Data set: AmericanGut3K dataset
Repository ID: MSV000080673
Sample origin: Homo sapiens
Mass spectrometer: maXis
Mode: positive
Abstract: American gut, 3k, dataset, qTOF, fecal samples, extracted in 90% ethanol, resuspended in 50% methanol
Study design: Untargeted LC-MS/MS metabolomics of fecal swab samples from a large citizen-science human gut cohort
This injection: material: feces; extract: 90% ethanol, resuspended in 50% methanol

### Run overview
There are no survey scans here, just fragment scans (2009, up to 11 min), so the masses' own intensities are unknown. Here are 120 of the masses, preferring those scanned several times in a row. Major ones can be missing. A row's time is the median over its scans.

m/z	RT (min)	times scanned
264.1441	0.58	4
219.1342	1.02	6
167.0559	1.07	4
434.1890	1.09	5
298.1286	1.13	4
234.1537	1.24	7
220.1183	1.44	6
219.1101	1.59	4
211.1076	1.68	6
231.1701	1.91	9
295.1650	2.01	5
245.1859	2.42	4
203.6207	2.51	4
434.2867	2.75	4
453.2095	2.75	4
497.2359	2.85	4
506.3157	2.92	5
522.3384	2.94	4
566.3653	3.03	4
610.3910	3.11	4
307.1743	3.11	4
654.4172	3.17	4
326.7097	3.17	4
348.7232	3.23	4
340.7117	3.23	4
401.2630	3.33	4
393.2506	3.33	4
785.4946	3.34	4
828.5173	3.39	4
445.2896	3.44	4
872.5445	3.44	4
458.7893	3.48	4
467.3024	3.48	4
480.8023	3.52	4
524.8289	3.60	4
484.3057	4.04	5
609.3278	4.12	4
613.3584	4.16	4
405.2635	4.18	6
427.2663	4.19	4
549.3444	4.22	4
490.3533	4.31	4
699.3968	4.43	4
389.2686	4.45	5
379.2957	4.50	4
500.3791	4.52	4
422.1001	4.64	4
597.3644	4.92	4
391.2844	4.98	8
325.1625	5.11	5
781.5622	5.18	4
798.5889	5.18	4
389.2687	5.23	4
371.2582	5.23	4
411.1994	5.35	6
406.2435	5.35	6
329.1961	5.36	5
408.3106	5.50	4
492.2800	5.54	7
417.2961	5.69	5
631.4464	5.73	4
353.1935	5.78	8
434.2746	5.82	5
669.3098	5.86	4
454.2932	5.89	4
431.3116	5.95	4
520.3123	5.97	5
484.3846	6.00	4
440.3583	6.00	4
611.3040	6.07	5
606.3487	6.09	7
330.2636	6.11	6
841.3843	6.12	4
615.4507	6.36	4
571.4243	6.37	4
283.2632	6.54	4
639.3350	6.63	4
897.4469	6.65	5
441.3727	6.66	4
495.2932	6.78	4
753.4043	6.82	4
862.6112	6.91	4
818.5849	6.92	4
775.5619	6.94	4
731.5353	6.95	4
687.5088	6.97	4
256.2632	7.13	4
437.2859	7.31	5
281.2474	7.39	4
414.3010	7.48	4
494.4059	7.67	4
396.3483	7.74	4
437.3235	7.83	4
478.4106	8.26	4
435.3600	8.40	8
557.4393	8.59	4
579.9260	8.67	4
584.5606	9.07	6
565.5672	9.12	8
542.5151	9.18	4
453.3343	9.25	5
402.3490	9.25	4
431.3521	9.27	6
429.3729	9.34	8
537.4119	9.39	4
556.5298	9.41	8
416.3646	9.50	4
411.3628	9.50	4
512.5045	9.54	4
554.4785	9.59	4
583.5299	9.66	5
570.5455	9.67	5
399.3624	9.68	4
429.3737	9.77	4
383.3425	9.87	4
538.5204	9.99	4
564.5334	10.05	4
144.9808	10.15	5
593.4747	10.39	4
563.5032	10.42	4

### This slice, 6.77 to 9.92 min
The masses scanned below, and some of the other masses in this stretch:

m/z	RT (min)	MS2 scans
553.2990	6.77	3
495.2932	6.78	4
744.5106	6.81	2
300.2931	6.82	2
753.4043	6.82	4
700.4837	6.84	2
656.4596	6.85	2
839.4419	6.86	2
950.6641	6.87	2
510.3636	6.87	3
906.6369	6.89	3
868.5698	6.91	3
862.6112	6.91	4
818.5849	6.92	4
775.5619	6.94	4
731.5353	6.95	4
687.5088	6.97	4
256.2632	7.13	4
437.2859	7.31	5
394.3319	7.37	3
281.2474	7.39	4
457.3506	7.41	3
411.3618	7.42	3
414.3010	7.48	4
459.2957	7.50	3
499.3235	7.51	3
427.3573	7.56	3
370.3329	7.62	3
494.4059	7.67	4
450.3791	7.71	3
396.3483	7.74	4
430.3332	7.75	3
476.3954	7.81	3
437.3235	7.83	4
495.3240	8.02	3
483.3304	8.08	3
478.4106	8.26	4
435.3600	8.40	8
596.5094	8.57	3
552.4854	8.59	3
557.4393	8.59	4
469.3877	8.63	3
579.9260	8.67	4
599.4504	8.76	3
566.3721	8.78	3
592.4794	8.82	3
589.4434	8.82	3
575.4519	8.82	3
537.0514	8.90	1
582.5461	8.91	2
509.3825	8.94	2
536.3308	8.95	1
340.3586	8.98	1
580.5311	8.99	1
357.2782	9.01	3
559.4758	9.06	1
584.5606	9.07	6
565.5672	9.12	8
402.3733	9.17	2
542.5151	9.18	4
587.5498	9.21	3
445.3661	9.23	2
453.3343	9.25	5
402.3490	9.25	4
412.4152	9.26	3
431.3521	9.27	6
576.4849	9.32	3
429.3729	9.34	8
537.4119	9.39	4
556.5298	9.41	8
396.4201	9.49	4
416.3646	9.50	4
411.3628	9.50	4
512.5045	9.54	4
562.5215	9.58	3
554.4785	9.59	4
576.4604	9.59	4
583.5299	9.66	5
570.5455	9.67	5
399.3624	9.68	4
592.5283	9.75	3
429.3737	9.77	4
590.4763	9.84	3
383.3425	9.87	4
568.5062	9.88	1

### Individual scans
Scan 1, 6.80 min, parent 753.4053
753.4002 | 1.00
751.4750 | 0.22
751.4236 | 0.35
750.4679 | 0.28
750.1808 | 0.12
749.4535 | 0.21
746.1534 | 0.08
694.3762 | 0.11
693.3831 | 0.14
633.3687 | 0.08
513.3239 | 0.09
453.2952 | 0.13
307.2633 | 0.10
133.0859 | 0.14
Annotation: Neutral losses: C2H4O2 to 693.3831. Low-mass fragments fit 133.0859 C6H13O3+.

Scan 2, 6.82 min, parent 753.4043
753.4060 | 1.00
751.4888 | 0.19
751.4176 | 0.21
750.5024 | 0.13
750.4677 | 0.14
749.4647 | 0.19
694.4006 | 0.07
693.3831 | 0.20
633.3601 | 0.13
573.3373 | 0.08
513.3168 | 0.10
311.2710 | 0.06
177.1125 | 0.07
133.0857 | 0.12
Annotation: Neutral losses: C2H4O2 to 693.3831, C6H12O6 to 573.3373. Low-mass fragments fit 133.0857 C6H13O3+.

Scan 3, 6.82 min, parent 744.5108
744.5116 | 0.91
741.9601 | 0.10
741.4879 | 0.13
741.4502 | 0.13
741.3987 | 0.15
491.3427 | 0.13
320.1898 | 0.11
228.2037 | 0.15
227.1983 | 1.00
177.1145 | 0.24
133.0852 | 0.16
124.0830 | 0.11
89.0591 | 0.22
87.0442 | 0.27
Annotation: The ion is C36H74NO14+. (p = 0.97). Likely class: Fatty Acyls. A better scan would help confirm this.
Annotated peaks: 87.0442 C4H7O2+; 89.0591 C4H9O2+; 133.0852 C6H13O3+; 177.1145 C11H15NO+•; 227.1983 C14H27O2+; 744.5116 precursor

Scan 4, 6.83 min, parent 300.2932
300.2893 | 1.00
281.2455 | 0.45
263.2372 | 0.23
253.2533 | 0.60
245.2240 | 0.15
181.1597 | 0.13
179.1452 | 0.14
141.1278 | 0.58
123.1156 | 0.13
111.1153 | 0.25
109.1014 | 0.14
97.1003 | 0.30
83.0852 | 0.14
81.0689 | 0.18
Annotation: Low-mass fragments fit 97.1003 C7H13+, 83.0852 C6H11+, 81.0689 C6H9+.

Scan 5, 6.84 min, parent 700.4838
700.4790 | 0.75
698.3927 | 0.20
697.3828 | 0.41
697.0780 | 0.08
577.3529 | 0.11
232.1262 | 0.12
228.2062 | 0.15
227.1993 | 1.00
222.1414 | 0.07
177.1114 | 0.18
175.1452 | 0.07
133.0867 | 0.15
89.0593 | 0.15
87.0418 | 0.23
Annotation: Tentatively CCCCCCCCCCCC(=O)OCCOCCOCCOCCOCCOCCOCCOCCOCCOCCOC(C)=O or a related isomer (C34H66O13, [M+NH4]+). A better scan would help confirm this. (p = 0.68).
Annotated peaks: 89.0593 C4H9O2+; 177.1114 C8H17O4+; 227.1993 C14H27O2+; 700.4790 precursor

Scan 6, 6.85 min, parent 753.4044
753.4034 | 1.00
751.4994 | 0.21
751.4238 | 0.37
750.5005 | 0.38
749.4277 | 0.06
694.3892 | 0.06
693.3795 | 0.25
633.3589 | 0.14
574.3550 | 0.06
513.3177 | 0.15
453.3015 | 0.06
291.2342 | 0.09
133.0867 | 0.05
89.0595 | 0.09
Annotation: Neutral losses: C2H4O2 to 693.3795. Low-mass fragments fit 89.0595 C4H9O2+.

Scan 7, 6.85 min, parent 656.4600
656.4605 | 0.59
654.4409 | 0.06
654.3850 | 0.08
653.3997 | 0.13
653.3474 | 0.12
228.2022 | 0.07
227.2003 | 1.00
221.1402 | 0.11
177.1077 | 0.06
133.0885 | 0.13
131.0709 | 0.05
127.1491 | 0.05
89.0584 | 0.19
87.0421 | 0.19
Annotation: Tentatively CCCCCCCCCCCC(=O)OCCOCCOCCOCCOCCOCCOCCOCCOCCOC(C)=O or a related isomer (C32H62O12, [M+NH4]+). (p = 0.66). Likely class: Fatty Acyls. A better scan would help confirm this.
Annotated peaks: 89.0584 C4H9O2+; 221.1402 C13H19NO2+•; 227.2003 C14H27O2+; 656.4605 precursor

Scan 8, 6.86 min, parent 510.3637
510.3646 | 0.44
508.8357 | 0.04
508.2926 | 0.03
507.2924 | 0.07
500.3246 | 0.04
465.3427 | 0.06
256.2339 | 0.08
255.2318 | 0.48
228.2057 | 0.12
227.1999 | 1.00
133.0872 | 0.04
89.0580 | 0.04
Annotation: Best ion formula, uncertain: C25H52NO9+. (p = 0.66).
Annotated peaks: 227.1999 C14H27O2+; 255.2318 C16H31O2+; 465.3427 C24H49O8+; 510.3646 precursor
Possible structures for C25H48O9 [M+NH4]+ (probability): CCCCCCCCCCCC(=O)OCCOCCOCCOCCOCCOCC(=O)OC 0.42; CCCCCCCCCCCC(=O)OCCOCCOCCOCCOCCOCCC(=O)O 0.12; something else 0.46

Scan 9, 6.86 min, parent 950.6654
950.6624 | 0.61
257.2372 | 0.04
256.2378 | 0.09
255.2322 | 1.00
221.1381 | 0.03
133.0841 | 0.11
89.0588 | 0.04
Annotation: [M+NH4]+ of C46H92O18; probably CCCCCCCCCCCCCC(=O)OCCOCCOCCOCCOCCOCCOCCOCCOCCOCCOCCOCCOCCOCCOCCOCCO or a near isomer. (p = 0.70). Likely class: Fatty Acyls.
Annotated peaks: 89.0588 C4H9O2+; 255.2322 C16H31O2+; 950.6624 precursor

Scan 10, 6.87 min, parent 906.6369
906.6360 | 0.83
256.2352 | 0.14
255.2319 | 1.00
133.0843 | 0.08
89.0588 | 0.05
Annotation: [M+NH4]+ of C44H88O17; probably CCCCCCCCCCCCCC(=O)OCCOCCOCCOCCOCCOCCOCCOCCOCCOCCOCCOCCOCCOCCOCCO or a near isomer. (p = 0.77). Likely class: Fatty Acyls.
Annotated peaks: 89.0588 C4H9O2+; 255.2319 C16H31O2+; 906.6360 precursor

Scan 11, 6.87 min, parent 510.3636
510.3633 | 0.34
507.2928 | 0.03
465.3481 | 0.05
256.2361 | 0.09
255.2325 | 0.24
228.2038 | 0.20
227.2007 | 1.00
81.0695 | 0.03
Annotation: Best ion formula, uncertain: C25H52NO9+. (p = 0.66).
Annotated peaks: 227.2007 C14H27O2+; 255.2325 C16H31O2+; 510.3633 precursor
Possible structures for C25H48O9 [M+NH4]+ (probability): CCCCCCCCCCCC(=O)OCCOCCOCCOCCOCCOCC(=O)OC 0.42; CCCCCCCCCCCC(=O)OCCOCCOCCOCCOCCOCCC(=O)O 0.12; something else 0.46

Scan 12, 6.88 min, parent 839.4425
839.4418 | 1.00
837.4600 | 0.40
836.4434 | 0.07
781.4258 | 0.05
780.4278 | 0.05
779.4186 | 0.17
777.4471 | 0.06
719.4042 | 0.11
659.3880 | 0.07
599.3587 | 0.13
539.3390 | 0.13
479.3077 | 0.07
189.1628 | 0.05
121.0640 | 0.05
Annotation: Best ion formula, uncertain: C41H68NaO16+. A better scan would help confirm this.

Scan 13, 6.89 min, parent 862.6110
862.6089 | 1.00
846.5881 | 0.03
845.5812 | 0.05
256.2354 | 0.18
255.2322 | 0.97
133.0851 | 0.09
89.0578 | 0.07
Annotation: [M+NH4]+ of C42H84O16; probably CCCCCCCCCCCCCC(=O)OCCOCCOCCOCCOCCOCCOCCOCCOCCOCCOCCOCCOCCOCCO or a near isomer. (p = 0.78). Likely class: Fatty Acyls.
Annotated peaks: 133.0851 C6H13O3+; 255.2322 C16H31O2+; 845.5812 C42H85O16+; 862.6089 precursor

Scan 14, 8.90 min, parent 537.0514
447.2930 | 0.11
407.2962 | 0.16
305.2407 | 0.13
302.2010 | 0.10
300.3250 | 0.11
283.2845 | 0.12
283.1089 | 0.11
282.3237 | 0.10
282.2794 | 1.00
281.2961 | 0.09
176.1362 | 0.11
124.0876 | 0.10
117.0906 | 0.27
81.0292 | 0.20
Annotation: Best ion formula, uncertain: C14H23N2O16P2+. Some main peaks are unassigned, so the spectrum may be mixed.

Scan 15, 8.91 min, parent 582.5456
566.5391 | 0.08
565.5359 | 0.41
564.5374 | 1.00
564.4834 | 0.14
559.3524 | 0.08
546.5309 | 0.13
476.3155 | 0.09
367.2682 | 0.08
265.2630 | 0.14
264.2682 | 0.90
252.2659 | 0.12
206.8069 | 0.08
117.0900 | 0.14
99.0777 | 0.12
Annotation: The ion is C36H72NO4+. A better scan would help confirm this.

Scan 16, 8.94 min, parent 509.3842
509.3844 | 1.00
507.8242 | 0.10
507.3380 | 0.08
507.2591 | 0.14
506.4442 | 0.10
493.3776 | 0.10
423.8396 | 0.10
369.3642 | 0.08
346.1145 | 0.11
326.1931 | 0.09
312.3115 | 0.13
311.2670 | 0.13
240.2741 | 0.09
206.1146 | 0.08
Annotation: Best ion formula, uncertain: C30H53O6+.

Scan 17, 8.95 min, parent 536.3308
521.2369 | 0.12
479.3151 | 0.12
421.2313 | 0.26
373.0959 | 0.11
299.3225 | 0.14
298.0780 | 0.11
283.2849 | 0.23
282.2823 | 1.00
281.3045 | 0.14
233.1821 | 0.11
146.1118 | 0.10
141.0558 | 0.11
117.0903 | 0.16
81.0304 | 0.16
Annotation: Not annotated.

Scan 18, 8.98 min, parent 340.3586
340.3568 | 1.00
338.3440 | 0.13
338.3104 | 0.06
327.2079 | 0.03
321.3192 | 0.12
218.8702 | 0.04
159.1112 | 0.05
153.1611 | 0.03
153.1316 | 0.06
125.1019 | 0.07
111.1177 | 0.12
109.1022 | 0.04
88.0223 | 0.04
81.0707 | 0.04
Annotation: Best ion formula, uncertain: C22H46NO+. A better scan would help confirm this.

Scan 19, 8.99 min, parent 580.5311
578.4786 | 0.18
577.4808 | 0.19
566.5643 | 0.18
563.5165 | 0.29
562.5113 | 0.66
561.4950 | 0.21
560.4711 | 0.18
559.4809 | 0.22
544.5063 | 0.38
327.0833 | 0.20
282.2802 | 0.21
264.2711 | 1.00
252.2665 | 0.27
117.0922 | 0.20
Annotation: The ion is C36H70NO4+.

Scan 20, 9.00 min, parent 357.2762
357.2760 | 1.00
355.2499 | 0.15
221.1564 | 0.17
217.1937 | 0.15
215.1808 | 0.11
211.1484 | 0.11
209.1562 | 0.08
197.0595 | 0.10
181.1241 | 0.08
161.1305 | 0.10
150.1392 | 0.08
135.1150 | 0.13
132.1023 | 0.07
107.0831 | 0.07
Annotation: Best ion formula, uncertain: C24H37O2+. A better scan would help confirm this.

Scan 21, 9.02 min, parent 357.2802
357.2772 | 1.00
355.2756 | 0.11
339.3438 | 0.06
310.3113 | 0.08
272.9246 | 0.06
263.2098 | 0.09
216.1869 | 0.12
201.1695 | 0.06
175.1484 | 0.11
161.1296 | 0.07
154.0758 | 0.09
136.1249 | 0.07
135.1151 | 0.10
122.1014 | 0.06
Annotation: Best ion formula, uncertain: C24H37O2+. A better scan would help confirm this.

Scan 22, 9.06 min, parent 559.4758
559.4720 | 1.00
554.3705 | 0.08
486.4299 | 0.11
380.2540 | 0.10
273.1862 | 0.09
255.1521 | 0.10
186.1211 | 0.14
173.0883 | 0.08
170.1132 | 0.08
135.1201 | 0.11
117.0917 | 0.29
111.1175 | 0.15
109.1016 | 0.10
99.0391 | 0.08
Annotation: Low-mass fragments fit 111.1175 C8H15+, 109.1016 C8H13+.

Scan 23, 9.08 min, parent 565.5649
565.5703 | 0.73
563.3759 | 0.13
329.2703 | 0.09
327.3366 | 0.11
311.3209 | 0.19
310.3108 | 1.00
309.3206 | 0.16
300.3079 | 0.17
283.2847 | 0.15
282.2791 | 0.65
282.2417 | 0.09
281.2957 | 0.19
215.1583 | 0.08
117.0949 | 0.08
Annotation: Ranked ion formulas (unconfirmed): C36H73N2O2+, score 0.19.

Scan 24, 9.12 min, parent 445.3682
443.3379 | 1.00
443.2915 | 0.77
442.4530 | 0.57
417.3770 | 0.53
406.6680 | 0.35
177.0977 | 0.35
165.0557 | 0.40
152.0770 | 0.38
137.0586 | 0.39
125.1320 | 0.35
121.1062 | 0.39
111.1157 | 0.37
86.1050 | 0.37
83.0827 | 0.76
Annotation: Best ion formula, uncertain: C29H49O3+. A better scan would help confirm this.

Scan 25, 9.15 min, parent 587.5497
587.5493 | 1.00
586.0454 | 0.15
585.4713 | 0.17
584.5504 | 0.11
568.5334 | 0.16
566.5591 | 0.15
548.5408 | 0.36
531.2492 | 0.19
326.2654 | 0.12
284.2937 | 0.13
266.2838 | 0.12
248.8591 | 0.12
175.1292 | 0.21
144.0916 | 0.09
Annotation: Best ion formula, uncertain: C36H72N2NaO2+. Another ion of the same compound would help confirm this.

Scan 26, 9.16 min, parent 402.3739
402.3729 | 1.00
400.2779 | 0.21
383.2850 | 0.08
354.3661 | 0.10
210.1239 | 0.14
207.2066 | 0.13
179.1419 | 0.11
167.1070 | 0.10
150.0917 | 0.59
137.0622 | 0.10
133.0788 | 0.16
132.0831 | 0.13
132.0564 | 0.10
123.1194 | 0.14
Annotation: Best ion formula, uncertain: C27H48NO+. A better scan would help confirm this.

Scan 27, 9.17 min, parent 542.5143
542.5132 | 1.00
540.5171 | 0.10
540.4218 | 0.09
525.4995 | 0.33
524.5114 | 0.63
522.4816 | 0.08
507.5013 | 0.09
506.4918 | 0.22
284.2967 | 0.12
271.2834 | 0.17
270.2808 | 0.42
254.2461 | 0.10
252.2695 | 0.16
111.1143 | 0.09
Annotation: The ion is C33H68NO4+. A better scan would help confirm this.

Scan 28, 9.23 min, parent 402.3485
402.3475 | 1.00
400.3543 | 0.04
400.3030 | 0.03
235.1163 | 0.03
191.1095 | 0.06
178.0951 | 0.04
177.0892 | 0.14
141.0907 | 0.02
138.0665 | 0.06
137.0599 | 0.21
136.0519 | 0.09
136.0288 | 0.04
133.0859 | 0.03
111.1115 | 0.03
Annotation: Low-mass fragments fit 133.0859 C6H13O3+.

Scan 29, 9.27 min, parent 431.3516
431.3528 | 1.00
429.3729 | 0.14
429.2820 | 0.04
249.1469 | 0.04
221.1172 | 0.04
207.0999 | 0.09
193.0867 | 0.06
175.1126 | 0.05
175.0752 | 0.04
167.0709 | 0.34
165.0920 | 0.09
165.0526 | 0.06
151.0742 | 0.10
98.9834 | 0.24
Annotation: Best ion formula, uncertain: C28H47O3+. A better scan would help confirm this.

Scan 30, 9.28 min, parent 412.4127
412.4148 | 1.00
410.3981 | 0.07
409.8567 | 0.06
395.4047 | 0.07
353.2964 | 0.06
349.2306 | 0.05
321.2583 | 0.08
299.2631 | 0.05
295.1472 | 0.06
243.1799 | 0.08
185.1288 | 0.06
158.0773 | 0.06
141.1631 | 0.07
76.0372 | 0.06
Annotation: Best ion formula, uncertain: C26H54NO2+. A better scan would help confirm this.

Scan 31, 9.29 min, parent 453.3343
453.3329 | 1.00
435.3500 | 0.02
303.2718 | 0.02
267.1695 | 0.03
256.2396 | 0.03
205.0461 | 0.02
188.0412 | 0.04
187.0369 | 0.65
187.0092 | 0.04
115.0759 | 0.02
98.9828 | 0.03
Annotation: Best ion formula, uncertain: C28H46NaO3+. (p = 0.58).
Annotated peaks: 187.0369 C9H8NaO3+; 267.1695 C17H24NaO+; 453.3329 precursor
Possible structures for C28H46O3 [M+Na]+ (probability): Cc1c(O)cc2c(c1C=O)OC(C)(CCCC(C)CCCC(C)CCCC(C)C)CC2 0.11; Cc1cc(O)c(C=O)c2c1OC(C)(CCCC(C)CCCC(C)CCCC(C)C)CC2 0.10; CC(=O)c1c(O)ccc2c1OC(C)(CCCC(C)CCCC(C)CCCC(C)C)CC2 0.06; CC(=O)c1cc2c(cc1O)OC(C)(CCCC(C)CCCC(C)CCCC(C)C)CC2 0.04; something else 0.69

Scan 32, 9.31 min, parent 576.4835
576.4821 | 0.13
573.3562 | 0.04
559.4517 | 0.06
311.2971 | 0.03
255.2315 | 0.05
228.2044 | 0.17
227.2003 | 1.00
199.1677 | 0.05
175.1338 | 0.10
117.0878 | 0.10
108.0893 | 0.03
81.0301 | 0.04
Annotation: Tentatively CCCCCCCCCCCC(=O)OCCOCCOCCOCCOC(=O)CCCCCCCCCCC or a related isomer (C32H62O7, [M+NH4]+). (p = 0.61). Likely class: Glycerolipids.
Annotated peaks: 175.1338 C12H17N+•; 199.1677 C12H23O2+; 227.2003 C14H27O2+; 255.2315 C16H31O2+; 559.4517 C32H63O7+; 576.4821 precursor

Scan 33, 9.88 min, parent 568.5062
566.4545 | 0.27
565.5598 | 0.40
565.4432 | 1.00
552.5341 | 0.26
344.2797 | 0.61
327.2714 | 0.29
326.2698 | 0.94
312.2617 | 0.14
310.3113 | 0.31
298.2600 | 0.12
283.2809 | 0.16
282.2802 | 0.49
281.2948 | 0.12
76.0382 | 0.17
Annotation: Best ion formula, uncertain: C36H67NNaO2+. Another ion of the same compound would help confirm this. Some main peaks are unassigned, so the spectrum may be mixed.

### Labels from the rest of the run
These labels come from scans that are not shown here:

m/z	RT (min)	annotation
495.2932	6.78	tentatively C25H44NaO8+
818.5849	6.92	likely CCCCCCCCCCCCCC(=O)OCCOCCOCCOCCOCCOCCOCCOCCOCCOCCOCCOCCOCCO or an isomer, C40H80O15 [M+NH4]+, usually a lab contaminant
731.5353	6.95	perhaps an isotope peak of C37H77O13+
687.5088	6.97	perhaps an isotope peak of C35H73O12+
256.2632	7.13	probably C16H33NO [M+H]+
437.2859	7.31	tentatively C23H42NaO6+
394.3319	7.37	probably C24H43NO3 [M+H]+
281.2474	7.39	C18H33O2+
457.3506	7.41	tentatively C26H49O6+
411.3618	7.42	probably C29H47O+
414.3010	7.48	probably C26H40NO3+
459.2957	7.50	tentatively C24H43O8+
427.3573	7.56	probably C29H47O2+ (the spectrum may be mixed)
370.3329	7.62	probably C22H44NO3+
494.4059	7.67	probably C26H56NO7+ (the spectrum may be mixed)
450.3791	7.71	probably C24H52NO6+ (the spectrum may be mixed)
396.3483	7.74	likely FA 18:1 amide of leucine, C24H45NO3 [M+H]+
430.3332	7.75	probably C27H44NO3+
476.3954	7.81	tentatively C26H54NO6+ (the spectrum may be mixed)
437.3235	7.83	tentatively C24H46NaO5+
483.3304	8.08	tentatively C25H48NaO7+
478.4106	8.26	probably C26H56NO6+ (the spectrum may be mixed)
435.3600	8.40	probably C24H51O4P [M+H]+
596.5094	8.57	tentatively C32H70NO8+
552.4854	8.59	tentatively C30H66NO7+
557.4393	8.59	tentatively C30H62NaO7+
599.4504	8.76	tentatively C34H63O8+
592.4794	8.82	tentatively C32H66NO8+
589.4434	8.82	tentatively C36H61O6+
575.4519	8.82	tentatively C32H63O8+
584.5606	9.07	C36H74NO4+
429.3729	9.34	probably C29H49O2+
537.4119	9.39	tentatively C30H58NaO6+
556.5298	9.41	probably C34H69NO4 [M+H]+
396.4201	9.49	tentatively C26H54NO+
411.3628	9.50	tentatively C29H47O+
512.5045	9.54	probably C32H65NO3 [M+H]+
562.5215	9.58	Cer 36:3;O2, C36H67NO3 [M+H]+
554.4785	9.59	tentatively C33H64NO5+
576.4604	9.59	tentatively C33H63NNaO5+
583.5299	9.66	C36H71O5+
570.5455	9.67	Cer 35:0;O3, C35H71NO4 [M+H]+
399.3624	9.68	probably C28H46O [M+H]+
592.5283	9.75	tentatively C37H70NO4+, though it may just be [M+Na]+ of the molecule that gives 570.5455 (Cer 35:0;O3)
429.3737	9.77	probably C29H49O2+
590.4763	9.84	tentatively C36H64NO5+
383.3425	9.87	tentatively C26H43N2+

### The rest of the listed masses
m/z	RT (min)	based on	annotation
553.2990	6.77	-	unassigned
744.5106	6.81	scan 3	probably C36H74NO14+
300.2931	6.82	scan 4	unassigned
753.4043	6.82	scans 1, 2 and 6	unassigned
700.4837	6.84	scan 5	tentatively CCCCCCCCCCCC(=O)OCCOCCOCCOCCOCCOCCOCCOCCOCCOCCOC(C)=O or an isomer, C34H66O13 [M+NH4]+, usually a lab contaminant
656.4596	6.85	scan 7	tentatively CCCCCCCCCCCC(=O)OCCOCCOCCOCCOCCOCCOCCOCCOCCOC(C)=O or an isomer, C32H62O12 [M+NH4]+, usually a lab contaminant
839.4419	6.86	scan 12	tentatively C41H68NaO16+
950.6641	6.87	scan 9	likely CCCCCCCCCCCCCC(=O)OCCOCCOCCOCCOCCOCCOCCOCCOCCOCCOCCOCCOCCOCCOCCOCCO or an isomer, C46H92O18 [M+NH4]+, usually a lab contaminant
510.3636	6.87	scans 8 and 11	tentatively C25H52NO9+
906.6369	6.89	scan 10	likely CCCCCCCCCCCCCC(=O)OCCOCCOCCOCCOCCOCCOCCOCCOCCOCCOCCOCCOCCOCCOCCO or an isomer, C44H88O17 [M+NH4]+, usually a lab contaminant
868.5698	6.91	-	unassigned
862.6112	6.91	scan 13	likely CCCCCCCCCCCCCC(=O)OCCOCCOCCOCCOCCOCCOCCOCCOCCOCCOCCOCCOCCOCCO or an isomer, C42H84O16 [M+NH4]+, usually a lab contaminant
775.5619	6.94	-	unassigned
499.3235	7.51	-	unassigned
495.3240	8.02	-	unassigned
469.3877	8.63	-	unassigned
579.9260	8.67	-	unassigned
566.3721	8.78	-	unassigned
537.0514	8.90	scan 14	tentatively C14H23N2O16P2+ (the spectrum may be mixed)
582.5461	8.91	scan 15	probably C36H72NO4+
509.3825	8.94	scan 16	tentatively C30H53O6+
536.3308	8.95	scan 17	unassigned
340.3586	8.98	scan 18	tentatively C22H46NO+
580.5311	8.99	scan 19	probably C36H70NO4+
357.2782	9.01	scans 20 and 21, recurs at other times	tentatively C24H37O2+ (perhaps background, or a peak's tail)
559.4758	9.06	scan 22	unassigned
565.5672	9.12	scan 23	unassigned
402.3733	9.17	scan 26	tentatively C27H48NO+
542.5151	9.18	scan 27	probably C33H68NO4+
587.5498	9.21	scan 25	tentatively C36H72N2NaO2+
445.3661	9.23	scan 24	tentatively C29H49O3+
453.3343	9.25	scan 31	tentatively C28H46NaO3+
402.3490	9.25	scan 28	unassigned
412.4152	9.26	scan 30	tentatively C26H54NO2+
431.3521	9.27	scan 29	tentatively C28H47O3+
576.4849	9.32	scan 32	tentatively CCCCCCCCCCCC(=O)OCCOCCOCCOCCOC(=O)CCCCCCCCCCC or an isomer, C32H62O7 [M+NH4]+, usually a lab contaminant
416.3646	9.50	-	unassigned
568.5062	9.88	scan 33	tentatively C36H67NNaO2+ (the spectrum may be mixed)